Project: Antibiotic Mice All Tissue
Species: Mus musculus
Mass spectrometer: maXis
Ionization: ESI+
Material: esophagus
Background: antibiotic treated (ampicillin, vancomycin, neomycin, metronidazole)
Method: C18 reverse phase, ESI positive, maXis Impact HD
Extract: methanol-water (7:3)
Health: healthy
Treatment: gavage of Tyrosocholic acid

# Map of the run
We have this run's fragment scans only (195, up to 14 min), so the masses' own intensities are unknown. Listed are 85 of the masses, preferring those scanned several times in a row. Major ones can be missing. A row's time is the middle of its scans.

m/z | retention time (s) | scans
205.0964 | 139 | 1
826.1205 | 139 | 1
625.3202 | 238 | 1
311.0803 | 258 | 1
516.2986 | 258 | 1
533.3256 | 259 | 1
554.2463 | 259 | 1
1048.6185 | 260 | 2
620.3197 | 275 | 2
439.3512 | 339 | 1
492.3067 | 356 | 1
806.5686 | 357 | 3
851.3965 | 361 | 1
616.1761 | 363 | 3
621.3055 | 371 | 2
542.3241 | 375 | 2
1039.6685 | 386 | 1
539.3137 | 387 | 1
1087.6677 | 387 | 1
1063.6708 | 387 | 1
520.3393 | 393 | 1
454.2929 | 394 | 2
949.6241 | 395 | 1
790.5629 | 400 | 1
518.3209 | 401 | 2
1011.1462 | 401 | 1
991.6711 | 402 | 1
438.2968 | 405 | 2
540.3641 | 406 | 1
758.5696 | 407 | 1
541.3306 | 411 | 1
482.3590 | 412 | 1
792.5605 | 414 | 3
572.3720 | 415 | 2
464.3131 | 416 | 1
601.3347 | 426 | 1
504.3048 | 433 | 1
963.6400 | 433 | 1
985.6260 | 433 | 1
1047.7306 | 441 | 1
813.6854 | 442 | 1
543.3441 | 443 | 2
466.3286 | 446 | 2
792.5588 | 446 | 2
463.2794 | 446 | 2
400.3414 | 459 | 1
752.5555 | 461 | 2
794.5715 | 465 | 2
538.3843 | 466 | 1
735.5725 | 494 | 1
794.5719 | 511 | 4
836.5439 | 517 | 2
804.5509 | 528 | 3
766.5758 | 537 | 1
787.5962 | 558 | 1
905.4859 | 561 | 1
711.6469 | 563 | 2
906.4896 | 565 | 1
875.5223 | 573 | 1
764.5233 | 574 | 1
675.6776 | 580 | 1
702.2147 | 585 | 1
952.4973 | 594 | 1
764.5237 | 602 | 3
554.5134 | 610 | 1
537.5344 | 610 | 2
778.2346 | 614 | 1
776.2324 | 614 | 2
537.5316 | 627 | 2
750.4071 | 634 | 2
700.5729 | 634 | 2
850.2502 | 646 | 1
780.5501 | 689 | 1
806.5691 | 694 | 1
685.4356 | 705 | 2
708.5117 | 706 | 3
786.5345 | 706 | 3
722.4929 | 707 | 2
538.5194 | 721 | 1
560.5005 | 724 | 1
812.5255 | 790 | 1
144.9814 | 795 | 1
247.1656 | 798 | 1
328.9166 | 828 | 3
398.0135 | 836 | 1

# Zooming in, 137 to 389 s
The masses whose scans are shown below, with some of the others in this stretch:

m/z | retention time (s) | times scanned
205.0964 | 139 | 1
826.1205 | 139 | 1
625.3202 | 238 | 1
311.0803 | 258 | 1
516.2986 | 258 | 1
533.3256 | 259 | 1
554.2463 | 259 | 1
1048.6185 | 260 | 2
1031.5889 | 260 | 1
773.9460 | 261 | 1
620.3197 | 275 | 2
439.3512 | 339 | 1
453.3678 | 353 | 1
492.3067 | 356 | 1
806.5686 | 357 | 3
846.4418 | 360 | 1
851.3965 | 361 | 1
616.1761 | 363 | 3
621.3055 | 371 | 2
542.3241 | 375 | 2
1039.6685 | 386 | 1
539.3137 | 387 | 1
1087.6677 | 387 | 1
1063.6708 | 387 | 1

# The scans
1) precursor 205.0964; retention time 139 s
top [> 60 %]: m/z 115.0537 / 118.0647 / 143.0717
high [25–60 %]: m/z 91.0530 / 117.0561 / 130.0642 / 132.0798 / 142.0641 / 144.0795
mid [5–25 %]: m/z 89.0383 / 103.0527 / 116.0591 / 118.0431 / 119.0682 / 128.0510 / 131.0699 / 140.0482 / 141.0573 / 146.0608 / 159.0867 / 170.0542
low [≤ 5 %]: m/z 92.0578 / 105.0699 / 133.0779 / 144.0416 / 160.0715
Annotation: Tryptophan, C11H12N2O2, [M+H]+, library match (level 2). SMILES c12ccccc1c(CC(N)C(=O)O)c[nH]2. (Organoheterocyclic compounds / Indoles and derivatives).
Peaks:
- m/z 144.0795 C10H10N+ (CH3NO2 lost)
- m/z 143.0717 C10H9N+•
- m/z 142.0641 C10H8N+ (CH5NO2 lost)
- m/z 140.0482 C10H6N+
- m/z 132.0798 C9H10N+ (*Cc1c[nH]c2ccccc12)
- m/z 130.0642 C9H8N+ indolylmethyl (quinolinium)
- m/z 118.0647 C8H8N+ (*c1c[nH]c2ccccc12)
- m/z 117.0561 C8H7N+•
- m/z 115.0537 C9H7+ (C2H6N2O2 lost)
- m/z 105.0699 C8H9+ (C3H4N2O2 lost)
- m/z 103.0527 C8H7+ (C3H6N2O2 lost)
- m/z 91.0530 C7H7+ (C4H6N2O2 lost)
- m/z 89.0383 C7H5+ (C4H8N2O2 lost)

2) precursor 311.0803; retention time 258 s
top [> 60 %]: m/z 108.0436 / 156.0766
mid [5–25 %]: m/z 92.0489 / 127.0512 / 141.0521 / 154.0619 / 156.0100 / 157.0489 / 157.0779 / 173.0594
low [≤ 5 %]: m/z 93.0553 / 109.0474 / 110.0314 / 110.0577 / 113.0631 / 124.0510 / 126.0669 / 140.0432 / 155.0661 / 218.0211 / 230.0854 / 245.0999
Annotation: C12H14N4O4S, seen as [M+H]+. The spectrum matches Sulfadimethoxine, COc1cc(NS(=O)(=O)c2ccc(N)cc2)nc(OC)n1 (MSI level 2). Could also be Sulfadoxine (COc1ncnc(NS(=O)(=O)c2ccc(N)cc2)c1OC). (Benzenoids > Benzene and substituted derivatives).
Peaks:
- m/z 218.0211 C6H8N3O4S+ (C6H7N lost)
- m/z 157.0489 C7H9O4+ (C5H6N4S lost)
- m/z 156.0766 C6H10N3O2+ (C6H5NO2S lost)
- m/z 156.0100 C6H6NO2S+ (C6H9N3O2 lost)
- m/z 154.0619 C8H10O3+•
- m/z 141.0521 C5H7N3O2+•
- m/z 124.0510 C5H6N3O+ (C7H9NO3S lost)
- m/z 108.0436 C6H6NO+
- m/z 93.0553 C3H9O3+
- m/z 92.0489 C6H6N+

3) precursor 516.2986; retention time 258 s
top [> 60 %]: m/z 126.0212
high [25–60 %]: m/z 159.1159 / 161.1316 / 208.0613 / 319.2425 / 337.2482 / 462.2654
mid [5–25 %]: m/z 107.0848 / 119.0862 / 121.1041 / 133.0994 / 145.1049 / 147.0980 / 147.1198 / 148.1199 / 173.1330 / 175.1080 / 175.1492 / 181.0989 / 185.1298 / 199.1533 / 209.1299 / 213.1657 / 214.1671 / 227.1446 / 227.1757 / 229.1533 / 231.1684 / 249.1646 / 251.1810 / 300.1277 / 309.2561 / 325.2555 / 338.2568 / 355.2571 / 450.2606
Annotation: C26H46NO7S+; most likely C26H45NO7S as [M+H]+. No structure assigned. Class: Steroids and steroid derivatives.
Peaks:
- m/z 462.2654 C26H40NO4S+ (3 H2O lost)
- m/z 338.2568 C24H34O+•
- m/z 325.2555 C20H37OS+ (C6H9NO6 lost)
- m/z 309.2561 C23H33+
- m/z 251.1810 C16H27S+
- m/z 227.1446 C13H23OS+
- m/z 213.1657 C13H25S+
- m/z 173.1330 C13H17+
- m/z 161.1316 C12H17+
- m/z 159.1159 C12H15+
- m/z 147.1198 C8H19S+
- m/z 145.1049 C8H17S+
- m/z 126.0212 C2H8NO3S+
- m/z 119.0862 C9H11+
- m/z 107.0848 C8H11+

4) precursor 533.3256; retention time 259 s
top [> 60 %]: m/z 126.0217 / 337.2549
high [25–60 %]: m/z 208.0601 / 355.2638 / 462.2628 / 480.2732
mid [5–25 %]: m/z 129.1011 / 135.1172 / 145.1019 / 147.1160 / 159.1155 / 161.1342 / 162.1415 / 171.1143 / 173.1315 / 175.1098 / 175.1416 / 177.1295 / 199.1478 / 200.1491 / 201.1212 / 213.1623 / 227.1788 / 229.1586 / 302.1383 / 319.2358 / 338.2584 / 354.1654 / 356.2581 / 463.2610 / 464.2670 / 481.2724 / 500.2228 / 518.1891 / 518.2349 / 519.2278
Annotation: Appears at about the same time as scan 3, and together they fit one molecule, C26H45NO7S, as [M+H]+ there and [M+NH4]+ here. That would make the ion C26H49N2O7S+.
Candidates for C26H45NO7S [M+NH4]+, with the chance of each:
- taurohyocholic acid, CC(CCC(=O)NCCS(=O)(=O)O)C1CCC2C3C(O)C(O)C4CC(O)CCC4(C)C3CCC12C, p=0.27
- CC(CCC(=O)NCCS(=O)(=O)O)C1CCC2C3(O)CCC4CC(O)CCC4(C)C3CC(O)C12C, p=0.05
- CC(CCC(=O)NCCS(=O)(=O)O)C1CCC2(O)C3C(O)CC4CC(O)CCC4(C)C3CCC12C, p=0.04
- something else, p=0.64
Peaks:
- m/z 481.2724 C25H41N2O5S+
- m/z 480.2732 C26H42NO5S+ (2 H2O + NH3 lost)
- m/z 463.2610 C25H39N2O4S+
- m/z 319.2358 C19H31N2O2+
- m/z 229.1586 C16H21O+
- m/z 227.1788 C17H23+
- m/z 213.1623 C16H21+
- m/z 208.0601 C10H10NO4+
- m/z 201.1212 C9H17N2O3+
- m/z 199.1478 C15H19+
- m/z 177.1295 C9H21OS+
- m/z 175.1098 C12H15O+
- m/z 173.1315 C13H17+
- m/z 161.1342 C9H21S+
- m/z 159.1155 C12H15+
- m/z 147.1160 C11H15+
- m/z 145.1019 C11H13+
- m/z 135.1172 C10H15+
- m/z 129.1011 C6H13N2O+
- m/z 126.0217 C2H8NO3S+

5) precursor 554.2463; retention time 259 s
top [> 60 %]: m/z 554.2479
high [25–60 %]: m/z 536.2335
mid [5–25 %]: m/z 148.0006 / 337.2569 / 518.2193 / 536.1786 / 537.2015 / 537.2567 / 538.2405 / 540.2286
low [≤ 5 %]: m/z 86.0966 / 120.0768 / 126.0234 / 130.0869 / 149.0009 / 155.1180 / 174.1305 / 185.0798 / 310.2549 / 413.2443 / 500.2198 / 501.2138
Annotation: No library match. No confident formula. Losses from the precursor: H2O to 536.2335. Low-mass fragments fit 155.1180 C8H15N2O+, 130.0869 C6H12NO2+, 86.0966 C5H12N+.

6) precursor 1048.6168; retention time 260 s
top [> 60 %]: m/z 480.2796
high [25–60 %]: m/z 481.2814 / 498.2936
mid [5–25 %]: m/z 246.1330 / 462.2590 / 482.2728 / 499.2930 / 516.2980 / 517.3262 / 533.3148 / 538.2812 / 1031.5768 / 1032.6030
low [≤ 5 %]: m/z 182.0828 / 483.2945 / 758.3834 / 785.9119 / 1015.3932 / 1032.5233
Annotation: Composition C52H94N3O14S2+; not identified further. This ion alone may not settle the call.
Peaks:
- m/z 182.0828 C6H16NO3S+

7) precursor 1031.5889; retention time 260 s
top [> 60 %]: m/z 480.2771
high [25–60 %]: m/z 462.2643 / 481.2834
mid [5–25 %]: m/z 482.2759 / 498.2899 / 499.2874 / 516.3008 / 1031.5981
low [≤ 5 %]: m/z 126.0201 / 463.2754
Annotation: Composition C52H91N2O14S2+; not identified further. Class: Steroids and steroid derivatives.

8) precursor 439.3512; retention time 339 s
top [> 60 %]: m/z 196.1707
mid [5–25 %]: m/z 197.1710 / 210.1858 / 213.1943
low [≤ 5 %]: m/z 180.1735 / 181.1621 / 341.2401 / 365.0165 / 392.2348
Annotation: Ion formula probably C25H47N2O4+.

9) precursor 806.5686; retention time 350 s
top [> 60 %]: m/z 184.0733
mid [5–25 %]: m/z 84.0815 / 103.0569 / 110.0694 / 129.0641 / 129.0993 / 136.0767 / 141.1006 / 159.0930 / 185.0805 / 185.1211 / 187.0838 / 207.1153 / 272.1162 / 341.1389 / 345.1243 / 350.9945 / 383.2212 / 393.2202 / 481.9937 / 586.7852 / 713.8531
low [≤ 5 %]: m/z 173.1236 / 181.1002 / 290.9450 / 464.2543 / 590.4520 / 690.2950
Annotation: [M+H]+ of PC 38:6, C46H80NO8P (rule-based lipid annotation).
Peaks:
- m/z 590.4520 C32H65NO6P+
- m/z 464.2543 C25H39NO5P+
- m/z 383.2212 C24H31O4+
- m/z 341.1389 C20H21O5+
- m/z 207.1153 C16H15+
- m/z 185.0805 C9H13O4+
- m/z 181.1002 C14H13+
- m/z 84.0815 C5H10N+

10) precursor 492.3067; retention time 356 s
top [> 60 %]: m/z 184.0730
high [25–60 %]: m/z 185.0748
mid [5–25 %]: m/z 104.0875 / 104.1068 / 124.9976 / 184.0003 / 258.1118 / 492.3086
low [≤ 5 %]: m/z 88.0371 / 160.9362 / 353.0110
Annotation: [M+H]+ of LPC 16:2, C24H46NO7P (rule-based lipid annotation).
Peaks:
- m/z 492.3086 C24H47NO7P+ precursor
- m/z 258.1118 C15H16NO3+
- m/z 184.0003 C3H7NO6P+
- m/z 104.1068 C5H14NO+

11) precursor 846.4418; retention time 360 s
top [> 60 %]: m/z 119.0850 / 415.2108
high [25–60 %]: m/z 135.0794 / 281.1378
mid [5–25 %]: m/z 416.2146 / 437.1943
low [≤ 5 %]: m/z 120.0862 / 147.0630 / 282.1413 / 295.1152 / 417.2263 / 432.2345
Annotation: Ion formula probably C48H64NO12+. This ion alone may not settle the call.
Peaks:
- m/z 437.1943 C26H29O6+
- m/z 417.2263 C24H33O6+
- m/z 415.2108 C24H31O6+
- m/z 281.1378 C15H21O5+
- m/z 135.0794 C9H11O+
- m/z 119.0850 C9H11+

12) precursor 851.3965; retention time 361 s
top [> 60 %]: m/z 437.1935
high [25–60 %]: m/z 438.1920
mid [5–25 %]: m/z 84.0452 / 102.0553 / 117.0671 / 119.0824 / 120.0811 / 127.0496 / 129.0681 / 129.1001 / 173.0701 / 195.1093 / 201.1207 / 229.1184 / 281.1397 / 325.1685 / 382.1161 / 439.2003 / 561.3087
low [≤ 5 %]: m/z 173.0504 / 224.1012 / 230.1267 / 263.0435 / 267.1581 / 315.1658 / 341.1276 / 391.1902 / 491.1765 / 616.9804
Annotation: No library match. No confident formula. Low-mass fragments fit 120.0811 C8H10N+, 102.0553 C4H8NO2+, 84.0452 C4H6NO+.

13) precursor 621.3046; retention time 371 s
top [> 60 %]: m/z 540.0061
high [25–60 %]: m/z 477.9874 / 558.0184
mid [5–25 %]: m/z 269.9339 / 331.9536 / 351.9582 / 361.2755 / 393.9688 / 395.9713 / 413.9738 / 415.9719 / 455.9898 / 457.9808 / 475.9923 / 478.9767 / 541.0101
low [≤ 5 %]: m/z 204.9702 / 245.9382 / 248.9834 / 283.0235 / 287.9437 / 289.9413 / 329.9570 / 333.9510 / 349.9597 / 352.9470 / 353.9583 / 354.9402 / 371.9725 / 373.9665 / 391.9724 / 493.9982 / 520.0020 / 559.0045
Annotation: Composition C29H50O12P+; not identified further. This scan alone may not settle the call. Some main peaks are unassigned, so the spectrum may be mixed.

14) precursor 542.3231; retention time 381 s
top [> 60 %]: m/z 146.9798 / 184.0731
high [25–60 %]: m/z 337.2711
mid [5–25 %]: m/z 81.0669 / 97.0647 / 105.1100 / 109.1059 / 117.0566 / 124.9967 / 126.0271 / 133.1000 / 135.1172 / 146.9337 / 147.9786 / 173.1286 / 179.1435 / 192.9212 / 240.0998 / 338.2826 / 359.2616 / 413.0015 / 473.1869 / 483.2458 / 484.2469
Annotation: Ion formula probably C26H50NNaO7P+. Class: Glycerophospholipids.
Peaks:
- m/z 483.2458 C23H41NaO7P+ (C3H9N lost)
- m/z 179.1435 C12H19O+
- m/z 147.9786 C3H3NO4P+
- m/z 135.1172 C10H15+
- m/z 133.1000 C10H13+
- m/z 97.0647 C6H9O+

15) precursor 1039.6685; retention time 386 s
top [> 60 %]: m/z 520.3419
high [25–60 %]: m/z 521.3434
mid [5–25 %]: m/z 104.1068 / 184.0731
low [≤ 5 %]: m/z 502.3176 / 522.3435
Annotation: Ion formula probably C52H101N2O14P2+. Some main peaks are unassigned, so the spectrum may be mixed.

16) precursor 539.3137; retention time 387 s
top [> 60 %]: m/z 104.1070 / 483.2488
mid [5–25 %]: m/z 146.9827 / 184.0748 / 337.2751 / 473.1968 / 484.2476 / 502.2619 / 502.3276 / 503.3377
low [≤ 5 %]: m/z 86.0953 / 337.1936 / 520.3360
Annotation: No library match. No confident formula. Losses from the precursor: C4H8 to 483.2488. Low-mass fragments fit 104.1070 C5H14NO+.

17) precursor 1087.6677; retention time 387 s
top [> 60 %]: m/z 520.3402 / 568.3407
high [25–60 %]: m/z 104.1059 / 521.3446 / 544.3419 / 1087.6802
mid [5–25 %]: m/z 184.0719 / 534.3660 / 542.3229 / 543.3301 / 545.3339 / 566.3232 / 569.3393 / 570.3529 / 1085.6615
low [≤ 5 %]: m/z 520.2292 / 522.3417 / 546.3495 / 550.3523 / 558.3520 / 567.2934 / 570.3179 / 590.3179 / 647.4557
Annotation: Ion formula probably C56H101N2O14P2+. This scan alone may not settle the call. Some main peaks are unassigned, so the spectrum may be mixed.

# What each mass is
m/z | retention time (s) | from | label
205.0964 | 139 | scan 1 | putatively Tryptophan, C11H12N2O2 [M+H]+
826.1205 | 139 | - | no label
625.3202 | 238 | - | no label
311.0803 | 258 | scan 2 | putatively Sulfadimethoxine or an isomer, C12H14N4O4S [M+H]+, often an added standard
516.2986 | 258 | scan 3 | probably C26H45NO7S [M+H]+
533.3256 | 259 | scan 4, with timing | probably [M+NH4]+ of the molecule that gives 516.2986 (C26H45NO7S)
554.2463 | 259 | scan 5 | no label
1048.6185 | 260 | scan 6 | probably C52H94N3O14S2+
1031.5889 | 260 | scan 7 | C52H91N2O14S2+
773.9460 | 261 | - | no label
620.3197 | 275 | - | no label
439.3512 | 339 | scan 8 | tentatively C25H47N2O4+
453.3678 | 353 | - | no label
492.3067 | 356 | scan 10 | LPC 16:2, C24H46NO7P [M+H]+
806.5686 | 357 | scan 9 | PC 38:6, C46H80NO8P [M+H]+
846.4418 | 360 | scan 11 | tentatively C48H64NO12+
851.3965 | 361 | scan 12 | no label
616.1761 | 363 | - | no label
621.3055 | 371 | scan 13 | probably C29H50O12P+ (the spectrum may be mixed)
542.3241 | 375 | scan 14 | tentatively C26H50NNaO7P+
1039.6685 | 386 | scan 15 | tentatively C52H101N2O14P2+ (the spectrum may be mixed)
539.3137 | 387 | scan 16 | no label
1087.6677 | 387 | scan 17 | tentatively C56H101N2O14P2+ (the spectrum may be mixed)
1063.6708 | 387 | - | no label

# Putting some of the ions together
- At 258 s, 2 masses probably come from one molecule, C26H45NO7S: 516.2986 [M+H]+ and 533.3256 [M+NH4]+.